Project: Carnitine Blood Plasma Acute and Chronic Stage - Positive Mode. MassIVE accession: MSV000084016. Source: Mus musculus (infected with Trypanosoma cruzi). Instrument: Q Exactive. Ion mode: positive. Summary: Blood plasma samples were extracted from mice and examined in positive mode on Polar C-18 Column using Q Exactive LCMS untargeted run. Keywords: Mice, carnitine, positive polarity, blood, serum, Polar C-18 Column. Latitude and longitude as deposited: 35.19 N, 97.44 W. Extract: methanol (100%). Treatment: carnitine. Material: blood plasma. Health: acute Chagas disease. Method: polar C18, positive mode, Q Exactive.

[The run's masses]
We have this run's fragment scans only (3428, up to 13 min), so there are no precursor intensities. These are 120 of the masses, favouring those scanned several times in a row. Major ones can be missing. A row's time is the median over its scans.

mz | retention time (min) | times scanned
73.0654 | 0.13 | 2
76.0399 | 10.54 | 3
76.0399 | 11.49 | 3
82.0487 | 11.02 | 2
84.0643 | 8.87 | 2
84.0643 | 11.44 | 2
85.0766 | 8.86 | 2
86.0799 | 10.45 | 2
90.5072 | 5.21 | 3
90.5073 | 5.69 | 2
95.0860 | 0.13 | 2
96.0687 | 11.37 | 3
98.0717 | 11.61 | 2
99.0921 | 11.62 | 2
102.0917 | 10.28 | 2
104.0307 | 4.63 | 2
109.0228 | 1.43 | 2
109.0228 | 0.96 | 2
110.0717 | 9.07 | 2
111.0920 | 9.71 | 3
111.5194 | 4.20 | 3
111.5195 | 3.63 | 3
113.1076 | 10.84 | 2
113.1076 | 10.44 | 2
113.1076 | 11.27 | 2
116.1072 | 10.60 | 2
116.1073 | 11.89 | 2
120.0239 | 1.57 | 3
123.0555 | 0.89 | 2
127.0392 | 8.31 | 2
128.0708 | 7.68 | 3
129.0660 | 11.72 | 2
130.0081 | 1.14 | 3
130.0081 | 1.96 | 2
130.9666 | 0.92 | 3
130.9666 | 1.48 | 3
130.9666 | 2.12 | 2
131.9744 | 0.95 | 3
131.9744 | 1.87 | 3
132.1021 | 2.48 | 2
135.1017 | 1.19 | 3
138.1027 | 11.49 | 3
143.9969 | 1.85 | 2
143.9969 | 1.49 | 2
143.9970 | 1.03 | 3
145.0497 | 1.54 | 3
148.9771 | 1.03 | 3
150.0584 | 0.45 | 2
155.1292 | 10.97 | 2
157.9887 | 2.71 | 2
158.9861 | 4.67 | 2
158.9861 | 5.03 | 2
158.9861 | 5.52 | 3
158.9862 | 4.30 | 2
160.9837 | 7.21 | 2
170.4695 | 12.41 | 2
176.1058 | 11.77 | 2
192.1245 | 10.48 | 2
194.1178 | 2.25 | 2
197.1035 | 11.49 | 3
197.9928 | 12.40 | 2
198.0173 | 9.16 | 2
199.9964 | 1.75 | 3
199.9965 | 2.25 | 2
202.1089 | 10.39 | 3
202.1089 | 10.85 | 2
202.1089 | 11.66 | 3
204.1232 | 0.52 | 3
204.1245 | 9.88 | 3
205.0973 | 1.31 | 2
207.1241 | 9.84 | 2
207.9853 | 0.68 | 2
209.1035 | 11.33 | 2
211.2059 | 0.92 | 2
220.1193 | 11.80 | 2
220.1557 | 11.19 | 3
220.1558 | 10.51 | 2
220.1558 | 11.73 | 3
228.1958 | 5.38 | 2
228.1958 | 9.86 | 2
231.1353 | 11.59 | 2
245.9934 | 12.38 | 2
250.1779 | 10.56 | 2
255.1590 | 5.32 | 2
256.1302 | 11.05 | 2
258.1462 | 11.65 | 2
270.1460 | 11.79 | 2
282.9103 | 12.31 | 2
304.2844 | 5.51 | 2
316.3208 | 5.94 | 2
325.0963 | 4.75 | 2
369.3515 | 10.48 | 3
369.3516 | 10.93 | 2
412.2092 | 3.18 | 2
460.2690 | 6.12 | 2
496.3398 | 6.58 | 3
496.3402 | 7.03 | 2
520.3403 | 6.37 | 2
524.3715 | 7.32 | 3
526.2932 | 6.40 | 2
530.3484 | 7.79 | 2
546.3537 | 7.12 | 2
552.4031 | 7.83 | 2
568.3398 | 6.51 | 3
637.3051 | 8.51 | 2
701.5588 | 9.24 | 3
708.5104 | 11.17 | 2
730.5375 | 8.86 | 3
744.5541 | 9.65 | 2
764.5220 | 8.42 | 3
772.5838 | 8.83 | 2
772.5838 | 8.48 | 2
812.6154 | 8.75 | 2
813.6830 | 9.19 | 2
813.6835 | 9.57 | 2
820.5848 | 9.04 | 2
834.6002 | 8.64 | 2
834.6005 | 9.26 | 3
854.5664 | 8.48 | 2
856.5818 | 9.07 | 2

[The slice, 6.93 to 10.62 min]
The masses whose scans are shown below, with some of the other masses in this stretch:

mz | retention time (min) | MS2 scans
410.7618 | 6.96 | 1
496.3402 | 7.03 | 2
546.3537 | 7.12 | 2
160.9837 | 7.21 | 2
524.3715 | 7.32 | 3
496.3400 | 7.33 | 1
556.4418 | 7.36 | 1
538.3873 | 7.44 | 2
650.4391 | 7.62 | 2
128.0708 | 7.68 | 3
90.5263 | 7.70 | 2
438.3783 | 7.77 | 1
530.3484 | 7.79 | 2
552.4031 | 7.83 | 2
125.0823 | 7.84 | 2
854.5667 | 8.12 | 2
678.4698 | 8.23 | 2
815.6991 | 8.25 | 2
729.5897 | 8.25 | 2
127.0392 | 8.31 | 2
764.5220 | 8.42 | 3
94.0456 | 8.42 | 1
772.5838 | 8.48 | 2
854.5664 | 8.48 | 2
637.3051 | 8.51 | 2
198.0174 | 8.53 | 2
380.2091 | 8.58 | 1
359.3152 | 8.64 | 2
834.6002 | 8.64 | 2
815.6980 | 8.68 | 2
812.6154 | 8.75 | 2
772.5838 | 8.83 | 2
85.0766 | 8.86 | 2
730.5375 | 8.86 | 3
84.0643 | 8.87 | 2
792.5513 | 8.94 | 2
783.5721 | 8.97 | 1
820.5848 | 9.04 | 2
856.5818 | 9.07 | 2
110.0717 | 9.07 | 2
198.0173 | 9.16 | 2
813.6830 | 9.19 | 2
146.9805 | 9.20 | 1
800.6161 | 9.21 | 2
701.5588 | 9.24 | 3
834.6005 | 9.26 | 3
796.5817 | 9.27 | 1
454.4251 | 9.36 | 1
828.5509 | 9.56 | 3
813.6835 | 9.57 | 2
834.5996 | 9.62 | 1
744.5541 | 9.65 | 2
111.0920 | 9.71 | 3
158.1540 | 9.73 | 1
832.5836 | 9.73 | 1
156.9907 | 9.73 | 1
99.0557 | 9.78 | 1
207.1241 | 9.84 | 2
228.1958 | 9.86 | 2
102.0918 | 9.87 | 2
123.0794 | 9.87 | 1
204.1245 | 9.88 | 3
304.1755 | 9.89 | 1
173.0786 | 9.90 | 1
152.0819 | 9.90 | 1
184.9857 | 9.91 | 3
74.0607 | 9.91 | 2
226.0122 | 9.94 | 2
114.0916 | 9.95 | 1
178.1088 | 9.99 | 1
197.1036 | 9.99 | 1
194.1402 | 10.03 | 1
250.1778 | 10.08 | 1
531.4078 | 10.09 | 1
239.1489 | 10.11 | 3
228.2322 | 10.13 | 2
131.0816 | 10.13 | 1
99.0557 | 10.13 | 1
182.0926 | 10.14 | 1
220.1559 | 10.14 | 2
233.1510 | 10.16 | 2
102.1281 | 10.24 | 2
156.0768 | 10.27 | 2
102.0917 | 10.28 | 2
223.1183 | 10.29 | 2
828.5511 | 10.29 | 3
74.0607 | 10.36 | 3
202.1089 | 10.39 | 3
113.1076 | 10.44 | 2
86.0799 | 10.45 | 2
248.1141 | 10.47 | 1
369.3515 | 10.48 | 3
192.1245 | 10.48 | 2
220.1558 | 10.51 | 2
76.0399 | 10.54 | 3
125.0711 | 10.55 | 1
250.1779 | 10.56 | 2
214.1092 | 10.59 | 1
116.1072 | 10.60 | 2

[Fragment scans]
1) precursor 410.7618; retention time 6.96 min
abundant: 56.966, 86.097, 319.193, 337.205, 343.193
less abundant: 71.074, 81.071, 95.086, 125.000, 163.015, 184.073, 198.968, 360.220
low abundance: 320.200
Fragments with one fitting formula: 95.086 C7H11+, 86.097 C5H12N+, 81.071 C6H9+.

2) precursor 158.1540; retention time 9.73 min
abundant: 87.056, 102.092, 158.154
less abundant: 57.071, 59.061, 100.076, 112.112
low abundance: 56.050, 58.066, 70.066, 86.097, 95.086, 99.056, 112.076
Likely formula C9H19NO ([M+H]+, ion C9H20NO+).
Assigned peaks: 56.050: C3H6N+ | 57.071: C4H9+ | 58.066: C3H8N+ | 70.066: C4H8N+ (C5H12O lost) | 86.097: C5H12N+ (C4H8O lost) | 95.086: C7H11+ | 100.076: C5H10NO+ (C4H10 lost) | 102.092: C5H12NO+ (C4H8 lost) | 112.112: C7H14N+ (C2H6O lost) | 158.154: C9H20NO+ (precursor)

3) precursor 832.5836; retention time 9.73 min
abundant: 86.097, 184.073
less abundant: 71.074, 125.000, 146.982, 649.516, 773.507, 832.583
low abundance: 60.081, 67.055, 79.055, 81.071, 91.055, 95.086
Tentative composition C46H84NNaO8P+.
Assigned peaks: 60.081: C3H10N+ | 67.055: C5H7+ | 81.071: C6H9+ | 86.097: C5H12N+ | 91.055: C7H7+ | 95.086: C7H11+ | 146.982: C2H5NaO4P+ | 832.583: C46H84NNaO8P+ (precursor)

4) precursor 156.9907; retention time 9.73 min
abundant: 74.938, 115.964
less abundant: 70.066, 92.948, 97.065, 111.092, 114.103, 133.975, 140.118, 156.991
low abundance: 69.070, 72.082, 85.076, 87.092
Reads as inorganic or metal-containing ion. A better scan would help confirm this.

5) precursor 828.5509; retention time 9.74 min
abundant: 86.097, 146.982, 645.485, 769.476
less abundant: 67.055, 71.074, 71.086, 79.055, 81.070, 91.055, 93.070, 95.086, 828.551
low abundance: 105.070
Likely formula C46H80NO8P ([M+Na]+, ion C46H80NNaO8P+). Class: Glycerophospholipids.
Assigned peaks: 67.055: C5H7+ | 71.086: C5H11+ | 79.055: C6H7+ | 81.070: C6H9+ | 86.097: C5H12N+ | 91.055: C7H7+ | 93.070: C7H9+ | 95.086: C7H11+ | 105.070: C8H9+ | 146.982: C2H5NaO4P+ | 828.551: C46H80NNaO8P+ (precursor)

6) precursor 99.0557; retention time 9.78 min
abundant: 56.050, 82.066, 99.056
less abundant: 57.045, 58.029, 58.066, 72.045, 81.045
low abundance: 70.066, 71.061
Likely formula C4H6N2O ([M+H]+, ion C4H7N2O+).
Assigned peaks: 56.050: C3H6N+ (HNCO lost) | 57.045: C2H5N2+ (C2H2O lost) | 58.029: C2H4NO+ (C2H3N lost) | 71.061: C3H7N2+ (CO lost) | 72.045: C3H6NO+ (HCN lost) | 81.045: C4H5N2+ (H2O lost) | 99.056: C4H7N2O+ (precursor)

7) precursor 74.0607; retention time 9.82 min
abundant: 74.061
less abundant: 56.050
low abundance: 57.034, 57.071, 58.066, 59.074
Tentative composition C3H8NO+.
Chance of each structure for C3H7NO [M+H]+: 2-aminoprop-2-en-1-ol, C=C(N)CO: 0.15 | N-Methylacetamide, CNC(C)=O: 0.11 | Propanamide, CCC(N)=O: 0.09 | 3-aminoprop-2-en-1-ol, NC=CCO: 0.08 | Aminoacetone, CC(=O)CN: 0.07 | other: 0.50
Assigned peaks: 56.050: C3H6N+ (H2O lost) | 57.034: C3H5O+ (NH3 lost) | 74.061: C3H8NO+ (precursor)

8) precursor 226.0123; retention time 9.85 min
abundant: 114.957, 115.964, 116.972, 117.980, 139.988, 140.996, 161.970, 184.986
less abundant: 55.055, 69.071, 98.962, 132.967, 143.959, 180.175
Reads as inorganic or metal-containing ion.

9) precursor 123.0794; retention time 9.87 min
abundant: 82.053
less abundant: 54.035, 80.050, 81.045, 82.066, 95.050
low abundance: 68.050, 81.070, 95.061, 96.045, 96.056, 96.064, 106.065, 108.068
Fragments with one fitting formula: 95.061 C5H7N2+, 95.050 C6H7O+, 82.066 C5H8N+, 81.045 C4H5N2+, 80.050 C5H6N+, 54.035 C3H4N+.

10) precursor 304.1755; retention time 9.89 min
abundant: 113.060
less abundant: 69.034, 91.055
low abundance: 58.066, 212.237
[M+NH4]+ of C14H22O6, probably C=C(C)C(=O)OCCOCCOCCOC(=O)C(=C)C. Class: Carboxylic acids and derivatives.
Chance of each structure for C14H22O6 [M+NH4]+: C=C(C)C(=O)OCCOCCOCCOC(=O)C(=C)C: 0.75 | other: 0.25
Assigned peaks: 69.034: C4H5O+ (*C(=O)C(=C)C) | 91.055: C7H7+ | 113.060: C6H9O2+ (*CCOC(=O)C(=C)C)

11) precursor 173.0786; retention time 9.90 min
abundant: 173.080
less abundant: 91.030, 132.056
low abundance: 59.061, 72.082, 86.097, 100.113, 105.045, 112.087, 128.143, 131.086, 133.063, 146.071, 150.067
Fragments with one fitting formula: 112.087 C5H10N3+, 105.045 C6H5N2+, 91.030 C5H3N2+.

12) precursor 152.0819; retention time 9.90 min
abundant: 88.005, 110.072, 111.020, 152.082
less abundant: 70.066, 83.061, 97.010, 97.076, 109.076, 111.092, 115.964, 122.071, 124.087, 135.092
Composition C7H10N3O+; not identified further. A better scan would help confirm this.

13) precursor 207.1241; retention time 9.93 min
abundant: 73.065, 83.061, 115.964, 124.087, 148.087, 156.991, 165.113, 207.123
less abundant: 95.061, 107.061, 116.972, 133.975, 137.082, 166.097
Tentative composition C10H15N4O+.
Assigned peaks: 73.065: C4H9O+ | 83.061: C4H7N2+ | 95.061: C5H7N2+ | 107.061: C6H7N2+ | 124.087: C6H10N3+ (C4H5NO lost) | 137.082: C6H9N4+ (C4H6O lost) | 148.087: C8H10N3+ (C2H5NO lost) | 165.113: C8H13N4+ (C2H2O lost) | 166.097: C8H12N3O+ (C2H3N lost) | 207.123: C10H15N4O+ (precursor)

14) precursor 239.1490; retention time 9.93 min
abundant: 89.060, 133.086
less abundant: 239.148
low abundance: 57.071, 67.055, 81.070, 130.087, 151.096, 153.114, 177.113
[M+H]+ of C10H22O6, probably pentaethylene glycol, OCCOCCOCCOCCOCCO. Class: Organooxygen compounds.
Chance of each structure for C10H22O6 [M+H]+: pentaethylene glycol, OCCOCCOCCOCCOCCO: 0.89 | other: 0.11
Assigned peaks: 89.060: C4H9O2+ (*CCOCCO) | 133.086: C6H13O3+ (*CCOCCOCCO) | 177.113: C8H17O4+ (*CCOCCOCCOCCO) | 239.148: C10H23O6+ (precursor)

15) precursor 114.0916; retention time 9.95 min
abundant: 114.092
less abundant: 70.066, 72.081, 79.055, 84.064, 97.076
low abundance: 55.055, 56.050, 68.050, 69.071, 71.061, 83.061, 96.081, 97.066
Composition C6H12NO+; not identified further.
Assigned peaks: 55.055: C4H7+ (C2H5NO lost) | 56.050: C3H6N+ (C3H6O lost) | 68.050: C4H6N+ (C2H6O lost) | 69.071: C5H9+ (CH3NO lost) | 70.066: C4H8N+ (C2H4O lost) | 72.081: C4H10N+ (C2H2O lost) | 79.055: C6H7+ (H2O + NH3 lost) | 96.081: C6H10N+ (H2O lost) | 97.066: C6H9O+ (NH3 lost) | 114.092: C6H12NO+ (precursor)

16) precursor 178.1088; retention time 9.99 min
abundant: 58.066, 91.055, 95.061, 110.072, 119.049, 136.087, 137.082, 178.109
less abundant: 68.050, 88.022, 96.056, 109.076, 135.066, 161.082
Composition C8H12N5+; not identified further.
Assigned peaks: 58.066: C3H8N+ | 68.050: C4H6N+ | 95.061: C5H7N2+ (C3H5N3 lost) | 96.056: C4H6N3+ (C4H6N2 lost) | 109.076: C6H9N2+ (C2H3N3 lost) | 110.072: C5H8N3+ (C3H4N2 lost) | 135.066: C6H7N4+ (C2H5N lost) | 136.087: C7H10N3+ (CH2N2 lost) | 137.082: C6H9N4+ (C2H3N lost) | 161.082: C8H9N4+ (NH3 lost) | 178.109: C8H12N5+ (precursor)

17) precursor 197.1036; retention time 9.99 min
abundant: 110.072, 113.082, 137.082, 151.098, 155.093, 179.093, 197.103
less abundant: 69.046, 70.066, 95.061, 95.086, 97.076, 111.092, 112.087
Tentative composition C8H13N4O2+.
Assigned peaks: 69.046: C3H5N2+ | 70.066: C4H8N+ | 95.061: C5H7N2+ | 97.076: C5H9N2+ | 110.072: C5H8N3+ (C3H5NO2 lost) | 111.092: C6H11N2+ (C2H2N2O2 lost) | 112.087: C5H10N3+ (C3H3NO2 lost) | 113.082: C4H9N4+ (C4H4O2 lost) | 137.082: C6H9N4+ (C2H4O2 lost) | 151.098: C7H11N4+ (CH2O2 lost) | 155.093: C6H11N4O+ (C2H2O lost) | 179.093: C8H11N4O+ (H2O lost) | 197.103: C8H13N4O2+ (precursor)

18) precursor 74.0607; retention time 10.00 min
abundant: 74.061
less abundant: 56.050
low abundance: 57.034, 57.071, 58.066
Tentative composition C3H8NO+.
Chance of each structure for C3H7NO [M+H]+: 2-aminoprop-2-en-1-ol, C=C(N)CO: 0.15 | N-Methylacetamide, CNC(C)=O: 0.11 | Propanamide, CCC(N)=O: 0.09 | 3-aminoprop-2-en-1-ol, NC=CCO: 0.08 | Aminoacetone, CC(=O)CN: 0.07 | other: 0.50
Assigned peaks: 56.050: C3H6N+ (H2O lost) | 57.034: C3H5O+ (NH3 lost) | 74.061: C3H8NO+ (precursor)

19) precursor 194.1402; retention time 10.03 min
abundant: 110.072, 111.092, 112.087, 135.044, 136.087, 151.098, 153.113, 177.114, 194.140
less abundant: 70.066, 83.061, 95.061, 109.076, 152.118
Tentative composition C9H16N5+.
Assigned peaks: 70.066: C4H8N+ | 83.061: C4H7N2+ | 95.061: C5H7N2+ (C4H9N3 lost) | 109.076: C6H9N2+ (C3H7N3 lost) | 110.072: C5H8N3+ (C4H8N2 lost) | 111.092: C6H11N2+ (C3H5N3 lost) | 112.087: C5H10N3+ (C4H6N2 lost) | 136.087: C7H10N3+ (C2H6N2 lost) | 151.098: C7H11N4+ (C2H5N lost) | 152.118: C8H14N3+ (CH2N2 lost) | 153.113: C7H13N4+ (C2H3N lost) | 194.140: C9H16N5+ (precursor)

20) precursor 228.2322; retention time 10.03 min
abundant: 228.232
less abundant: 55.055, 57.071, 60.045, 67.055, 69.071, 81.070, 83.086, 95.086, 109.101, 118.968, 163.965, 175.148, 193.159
Likely formula C14H29NO ([M+H]+, ion C14H30NO+).
Chance of each structure for C14H29NO [M+H]+: Tetradecanamide, CCCCCCCCCCCCCC(N)=O: 0.15 | N-dodecylacetamide, CCCCCCCCCCCCNC(C)=O: 0.07 | other: 0.78
Assigned peaks: 55.055: C4H7+ | 57.071: C4H9+ | 60.045: C2H6NO+ | 67.055: C5H7+ | 69.071: C5H9+ | 81.070: C6H9+ | 83.086: C6H11+ | 95.086: C7H11+ | 109.101: C8H13+ | 228.232: C14H30NO+ (precursor)

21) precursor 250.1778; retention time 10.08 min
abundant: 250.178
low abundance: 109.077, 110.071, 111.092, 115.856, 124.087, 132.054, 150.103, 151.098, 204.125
Tentative composition C11H20N7+.
Chance of each structure for C11H19N7 [M+H]+: CC(C)c1nn(C)c(NCCn2ccnn2)c1N: 0.14 | other: 0.86
Assigned peaks: 109.077: C6H9N2+ | 110.071: C5H8N3+ | 111.092: C6H11N2+ | 124.087: C6H10N3+ | 150.103: C8H12N3+ | 151.098: C7H11N4+ (C4H9N3 lost) | 204.125: C10H14N5+ (CH6N2 lost) | 250.178: C11H20N7+ (precursor)

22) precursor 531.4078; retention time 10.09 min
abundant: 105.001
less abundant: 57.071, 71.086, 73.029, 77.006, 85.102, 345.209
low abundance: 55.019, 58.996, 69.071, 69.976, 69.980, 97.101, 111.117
Likely CCCCCCCCCCCCOC(=O)CCSCCC(=O)OCCCCCCC(O)CCCCC or a close isomer (C30H58O5S, [M+H]+). Class: Carboxylic acids and derivatives.
Assigned peaks: 57.071: C4H9+ | 58.996: C2H3S+ | 69.071: C5H9+ | 71.086: C5H11+ | 73.029: C3H5O2+ | 77.006: C2H5OS+ | 85.102: C6H13+ | 97.101: C7H13+ | 105.001: C3H5O2S+ | 111.117: C8H15+ | 345.209: C18H33O4S+

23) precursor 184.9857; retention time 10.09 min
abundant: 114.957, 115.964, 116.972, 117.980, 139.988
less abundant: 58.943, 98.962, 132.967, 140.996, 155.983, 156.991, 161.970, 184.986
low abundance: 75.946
Reads as inorganic or metal-containing ion.

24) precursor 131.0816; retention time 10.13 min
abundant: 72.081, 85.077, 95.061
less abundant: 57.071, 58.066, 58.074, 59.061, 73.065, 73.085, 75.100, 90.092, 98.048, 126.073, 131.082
Likely formula C5H10N2O2 ([M+H]+, ion C5H11N2O2+).
Assigned peaks: 57.071: C4H9+ (CH2N2O2 lost) | 58.066: C3H8N+ (C2H3NO2 lost) | 59.061: C2H7N2+ (C3H4O2 lost) | 72.081: C4H10N+ (CHNO2 lost) | 73.065: C4H9O+ (CH2N2O lost) | 85.077: C4H9N2+ (CH2O2 lost) | 95.061: C5H7N2+ (2 H2O lost) | 131.082: C5H11N2O2+ (precursor)

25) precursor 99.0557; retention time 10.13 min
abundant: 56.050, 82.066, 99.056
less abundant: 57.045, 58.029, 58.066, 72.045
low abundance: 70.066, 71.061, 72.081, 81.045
Likely formula C4H6N2O ([M+H]+, ion C4H7N2O+).

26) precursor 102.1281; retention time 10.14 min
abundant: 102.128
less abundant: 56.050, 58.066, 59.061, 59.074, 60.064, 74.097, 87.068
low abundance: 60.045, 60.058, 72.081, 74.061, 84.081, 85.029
Tentatively Triethylamine, CCN(CC)CC (C6H15N, [M+H]+). Class: Organonitrogen compounds.
Chance of each structure for C6H15N [M+H]+: Triethylamine, CCN(CC)CC: 0.57 | N,N-dimethylbutylamine, CCCCN(C)C: 0.04 | hexylamine, CCCCCCN: 0.03 | other: 0.36
Assigned peaks: 58.066: C3H8N+ (C3H8 lost) | 72.081: C4H10N+ (C2H6 lost) | 74.097: C4H12N+ (C2H4 lost) | 102.128: C6H16N+ (precursor)

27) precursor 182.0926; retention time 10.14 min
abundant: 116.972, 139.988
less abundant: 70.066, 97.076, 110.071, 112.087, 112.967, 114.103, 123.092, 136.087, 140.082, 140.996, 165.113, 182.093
Tentative composition C8H12N3O2+. The call may need more than this one scan.
Chance of each structure for C8H11N3O2 [M+H]+: CC1NC(C(=O)O)Cc2[nH]cnc21: 0.24 | CC1(C(=O)O)Cc2nc[nH]c2CN1: 0.04 | other: 0.72
Assigned peaks: 70.066: C4H8N+ | 97.076: C5H9N2+ (C3H3NO2 lost) | 110.071: C5H8N3+ (C3H4O2 lost) | 112.087: C5H10N3+ (C3H2O2 lost) | 123.092: C7H11N2+ (CHNO2 lost) | 136.087: C7H10N3+ (CH2O2 lost) | 140.082: C6H10N3O+ (C2H2O lost) | 182.093: C8H12N3O2+ (precursor)

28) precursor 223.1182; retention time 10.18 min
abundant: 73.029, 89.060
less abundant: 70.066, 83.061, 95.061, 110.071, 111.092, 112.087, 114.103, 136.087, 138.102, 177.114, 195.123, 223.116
Neutral losses: CO to 195.123, CH2O2 to 177.114. Fragments with one fitting formula: 138.102 C7H12N3+, 136.087 C7H10N3+, 114.103 C5H12N3+, 112.087 C5H10N3+, 111.092 C6H11N2+, 110.071 C5H8N3+, 95.061 C5H7N2+, 89.060 C4H9O2+, 83.061 C4H7N2+, 73.029 C3H5O2+, 70.066 C4H8N+. Formula candidates: C10H15N4O2+, score 0.21.

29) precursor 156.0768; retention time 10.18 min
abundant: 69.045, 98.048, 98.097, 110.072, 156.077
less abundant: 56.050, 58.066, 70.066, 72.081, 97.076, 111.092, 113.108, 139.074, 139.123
Likely formula C6H9N3O2 ([M+H]+, ion C6H10N3O2+).
Chance of each structure for C6H9N3O2 [M+H]+: histidine, NC(Cc1c[nH]cn1)C(=O)O: 0.43 | other: 0.57
Assigned peaks: 56.050: C3H6N+ | 58.066: C3H8N+ (C3H2N2O2 lost) | 69.045: C3H5N2+ (C3H5NO2 lost) | 70.066: C4H8N+ (C2H2N2O2 lost) | 72.081: C4H10N+ (C2N2O2 lost) | 97.076: C5H9N2+ (CHNO2 lost) | 110.072: C5H8N3+ (CH2O2 lost) | 139.074: C6H9N3O+• | 156.077: C6H10N3O2+ (precursor)

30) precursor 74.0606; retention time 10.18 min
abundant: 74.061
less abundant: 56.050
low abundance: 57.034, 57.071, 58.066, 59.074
Tentative composition C3H8NO+.
Chance of each structure for C3H7NO [M+H]+: 2-aminoprop-2-en-1-ol, C=C(N)CO: 0.15 | N-Methylacetamide, CNC(C)=O: 0.11 | Propanamide, CCC(N)=O: 0.09 | 3-aminoprop-2-en-1-ol, NC=CCO: 0.08 | Aminoacetone, CC(=O)CN: 0.07 | other: 0.50
Assigned peaks: 56.050: C3H6N+ (H2O lost) | 57.034: C3H5O+ (NH3 lost) | 74.061: C3H8NO+ (precursor)

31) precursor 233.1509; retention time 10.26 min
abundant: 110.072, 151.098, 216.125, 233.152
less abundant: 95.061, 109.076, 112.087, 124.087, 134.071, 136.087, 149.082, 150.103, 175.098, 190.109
Likely formula C11H16N6 ([M+H]+, ion C11H17N6+). A better scan would help confirm this.
Assigned peaks: 95.061: C5H7N2+ | 109.076: C6H9N2+ | 110.072: C5H8N3+ | 112.087: C5H10N3+ | 124.087: C6H10N3+ | 134.071: C7H8N3+ (C4H9N3 lost) | 136.087: C7H10N3+ (C4H7N3 lost) | 149.082: C7H9N4+ (C4H8N2 lost) | 150.103: C8H12N3+ (C3H5N3 lost) | 151.098: C7H11N4+ (C4H6N2 lost) | 175.098: C9H11N4+ (C2H6N2 lost) | 190.109: C9H12N5+ (C2H5N lost) | 216.125: C11H14N5+ (NH3 lost) | 233.152: C11H17N6+ (precursor)

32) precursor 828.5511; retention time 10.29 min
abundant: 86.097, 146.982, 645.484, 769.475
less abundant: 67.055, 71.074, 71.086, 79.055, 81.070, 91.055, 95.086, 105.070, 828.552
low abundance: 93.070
Likely formula C46H80NO8P ([M+Na]+, ion C46H80NNaO8P+). Class: Glycerophospholipids.
Assigned peaks: 67.055: C5H7+ | 71.086: C5H11+ | 79.055: C6H7+ | 81.070: C6H9+ | 86.097: C5H12N+ | 91.055: C7H7+ | 93.070: C7H9+ | 95.086: C7H11+ | 105.070: C8H9+ | 146.982: C2H5NaO4P+ | 828.552: C46H80NNaO8P+ (precursor)

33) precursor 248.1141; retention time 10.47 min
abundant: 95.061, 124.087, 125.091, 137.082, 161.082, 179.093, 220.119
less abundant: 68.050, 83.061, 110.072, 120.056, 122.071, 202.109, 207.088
Tentative composition C11H14N5O2+.
Assigned peaks: 68.050: C4H6N+ | 83.061: C4H7N2+ | 95.061: C5H7N2+ | 110.072: C5H8N3+ | 120.056: C6H6N3+ | 122.071: C6H8N3+ | 124.087: C6H10N3+ | 137.082: C6H9N4+ | 161.082: C8H9N4+ (C3H5NO2 lost) | 179.093: C8H11N4O+ (C3H3NO lost) | 202.109: C10H12N5+ (CH2O2 lost) | 207.088: C9H11N4O2+ (C2H3N lost) | 220.119: C10H14N5O+ (CO lost)

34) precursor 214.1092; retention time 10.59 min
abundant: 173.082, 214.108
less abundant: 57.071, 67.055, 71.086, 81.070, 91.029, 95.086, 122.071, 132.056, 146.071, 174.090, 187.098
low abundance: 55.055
Tentative composition C11H12N5+.
Assigned peaks: 55.055: C4H7+ | 67.055: C5H7+ | 81.070: C6H9+ | 91.029: C5H3N2+ | 122.071: C6H8N3+ (C5H4N2 lost) | 132.056: C7H6N3+ (C4H6N2 lost) | 146.071: C8H8N3+ (C3H4N2 lost) | 173.082: C9H9N4+ (C2H3N lost) | 174.090: C9H10N4+• | 187.098: C10H11N4+ (HCN lost) | 214.108: C11H12N5+ (precursor)

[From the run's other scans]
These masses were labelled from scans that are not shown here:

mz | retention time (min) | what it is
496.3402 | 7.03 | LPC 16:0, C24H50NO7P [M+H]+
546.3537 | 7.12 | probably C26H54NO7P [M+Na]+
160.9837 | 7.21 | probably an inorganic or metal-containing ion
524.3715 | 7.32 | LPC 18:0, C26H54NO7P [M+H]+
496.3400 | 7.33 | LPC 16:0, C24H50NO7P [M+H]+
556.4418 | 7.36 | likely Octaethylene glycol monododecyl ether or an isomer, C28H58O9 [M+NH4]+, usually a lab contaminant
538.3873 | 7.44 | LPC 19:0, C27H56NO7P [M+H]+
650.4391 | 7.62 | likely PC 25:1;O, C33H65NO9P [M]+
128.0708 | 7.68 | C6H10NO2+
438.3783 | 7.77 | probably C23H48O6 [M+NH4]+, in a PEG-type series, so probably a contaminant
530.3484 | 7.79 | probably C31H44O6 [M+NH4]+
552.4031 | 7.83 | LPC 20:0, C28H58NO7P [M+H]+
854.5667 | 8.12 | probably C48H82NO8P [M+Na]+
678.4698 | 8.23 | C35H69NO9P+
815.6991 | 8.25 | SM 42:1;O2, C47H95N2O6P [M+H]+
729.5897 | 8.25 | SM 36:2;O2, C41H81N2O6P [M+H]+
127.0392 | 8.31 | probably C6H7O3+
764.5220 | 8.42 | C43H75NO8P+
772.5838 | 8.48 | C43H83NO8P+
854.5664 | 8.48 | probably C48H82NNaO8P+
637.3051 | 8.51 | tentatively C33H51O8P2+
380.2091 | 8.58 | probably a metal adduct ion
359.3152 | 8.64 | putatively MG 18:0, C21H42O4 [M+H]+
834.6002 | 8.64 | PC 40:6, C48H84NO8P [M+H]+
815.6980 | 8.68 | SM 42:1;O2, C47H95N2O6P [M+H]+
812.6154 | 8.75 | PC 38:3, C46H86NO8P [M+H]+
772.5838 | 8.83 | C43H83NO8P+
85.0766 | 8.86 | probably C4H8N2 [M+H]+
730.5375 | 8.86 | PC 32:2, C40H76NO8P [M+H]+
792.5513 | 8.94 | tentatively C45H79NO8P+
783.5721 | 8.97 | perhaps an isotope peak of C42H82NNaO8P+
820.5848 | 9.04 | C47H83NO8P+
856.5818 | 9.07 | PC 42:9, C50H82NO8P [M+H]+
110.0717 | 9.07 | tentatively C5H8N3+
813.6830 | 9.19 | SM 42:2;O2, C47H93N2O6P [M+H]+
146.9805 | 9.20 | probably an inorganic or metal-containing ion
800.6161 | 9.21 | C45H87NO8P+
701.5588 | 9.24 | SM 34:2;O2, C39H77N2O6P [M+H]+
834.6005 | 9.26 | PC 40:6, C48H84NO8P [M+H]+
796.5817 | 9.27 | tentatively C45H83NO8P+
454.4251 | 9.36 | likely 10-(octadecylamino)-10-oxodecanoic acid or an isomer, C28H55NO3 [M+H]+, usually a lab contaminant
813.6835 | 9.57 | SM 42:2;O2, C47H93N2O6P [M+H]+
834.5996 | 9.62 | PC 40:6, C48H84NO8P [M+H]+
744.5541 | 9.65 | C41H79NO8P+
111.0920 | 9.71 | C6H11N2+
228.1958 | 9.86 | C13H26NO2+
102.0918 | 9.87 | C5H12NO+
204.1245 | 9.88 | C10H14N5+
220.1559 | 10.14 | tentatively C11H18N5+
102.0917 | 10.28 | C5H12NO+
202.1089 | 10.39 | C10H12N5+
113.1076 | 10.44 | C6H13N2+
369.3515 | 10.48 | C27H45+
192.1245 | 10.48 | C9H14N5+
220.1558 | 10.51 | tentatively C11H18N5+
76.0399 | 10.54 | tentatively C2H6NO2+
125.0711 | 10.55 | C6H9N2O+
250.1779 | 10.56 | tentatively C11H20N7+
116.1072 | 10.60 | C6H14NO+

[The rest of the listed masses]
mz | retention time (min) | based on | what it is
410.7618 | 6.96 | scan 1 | not assigned
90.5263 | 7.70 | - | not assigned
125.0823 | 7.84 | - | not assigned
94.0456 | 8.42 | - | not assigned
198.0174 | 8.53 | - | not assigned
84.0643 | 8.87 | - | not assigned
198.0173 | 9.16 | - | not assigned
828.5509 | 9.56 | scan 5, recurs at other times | probably C46H80NO8P [M+Na]+ (perhaps background, or a peak's tail)
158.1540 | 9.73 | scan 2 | probably C9H19NO [M+H]+
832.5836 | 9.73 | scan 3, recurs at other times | tentatively C46H84NNaO8P+ (perhaps background, or a peak's tail)
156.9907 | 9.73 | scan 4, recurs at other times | probably an inorganic or metal-containing ion (perhaps background, or a peak's tail)
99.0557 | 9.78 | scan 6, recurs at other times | probably C4H6N2O [M+H]+ (perhaps background, or a peak's tail)
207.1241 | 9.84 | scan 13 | tentatively C10H15N4O+
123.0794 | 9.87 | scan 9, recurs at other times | not assigned (perhaps background, or a peak's tail)
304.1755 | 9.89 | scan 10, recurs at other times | likely C=C(C)C(=O)OCCOCCOCCOC(=O)C(=C)C, C14H22O6 [M+NH4]+, usually a lab contaminant (perhaps background, or a peak's tail)
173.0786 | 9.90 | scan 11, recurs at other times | not assigned (perhaps background, or a peak's tail)
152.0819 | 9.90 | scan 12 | probably C7H10N3O+
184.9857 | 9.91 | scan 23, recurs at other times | probably an inorganic or metal-containing ion (perhaps background, or a peak's tail)
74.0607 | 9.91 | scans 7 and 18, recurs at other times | tentatively C3H8NO+ (perhaps background, or a peak's tail)
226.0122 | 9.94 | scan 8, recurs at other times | probably an inorganic or metal-containing ion (perhaps background, or a peak's tail)
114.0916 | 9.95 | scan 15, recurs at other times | C6H12NO+ (perhaps background, or a peak's tail)
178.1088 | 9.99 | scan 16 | C8H12N5+
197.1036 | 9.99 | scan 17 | tentatively C8H13N4O2+
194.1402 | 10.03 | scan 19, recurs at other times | tentatively C9H16N5+ (perhaps background, or a peak's tail)
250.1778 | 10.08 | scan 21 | tentatively C11H20N7+
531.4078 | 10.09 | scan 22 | likely CCCCCCCCCCCCOC(=O)CCSCCC(=O)OCCCCCCC(O)CCCCC or an isomer, C30H58O5S [M+H]+, usually a lab contaminant
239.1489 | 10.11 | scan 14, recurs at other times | likely pentaethylene glycol, C10H22O6 [M+H]+, usually a lab contaminant (perhaps background, or a peak's tail)
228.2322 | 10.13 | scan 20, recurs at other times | probably C14H29NO [M+H]+ (perhaps background, or a peak's tail)
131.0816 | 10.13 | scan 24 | probably C5H10N2O2 [M+H]+
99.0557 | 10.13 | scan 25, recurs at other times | probably C4H6N2O [M+H]+ (perhaps background, or a peak's tail)
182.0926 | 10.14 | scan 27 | tentatively C8H12N3O2+
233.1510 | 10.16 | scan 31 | probably C11H16N6 [M+H]+
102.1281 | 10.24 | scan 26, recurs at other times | tentatively Triethylamine, C6H15N [M+H]+, usually a lab contaminant (perhaps background, or a peak's tail)
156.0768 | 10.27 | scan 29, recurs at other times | probably C6H9N3O2 [M+H]+ (perhaps background, or a peak's tail)
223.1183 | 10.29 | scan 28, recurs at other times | not assigned (perhaps background, or a peak's tail)
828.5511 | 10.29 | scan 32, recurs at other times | probably C46H80NO8P [M+Na]+ (perhaps background, or a peak's tail)
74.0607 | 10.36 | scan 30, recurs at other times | tentatively C3H8NO+ (perhaps background, or a peak's tail)
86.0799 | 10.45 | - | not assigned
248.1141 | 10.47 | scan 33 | tentatively C11H14N5O2+
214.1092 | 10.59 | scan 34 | tentatively C11H12N5+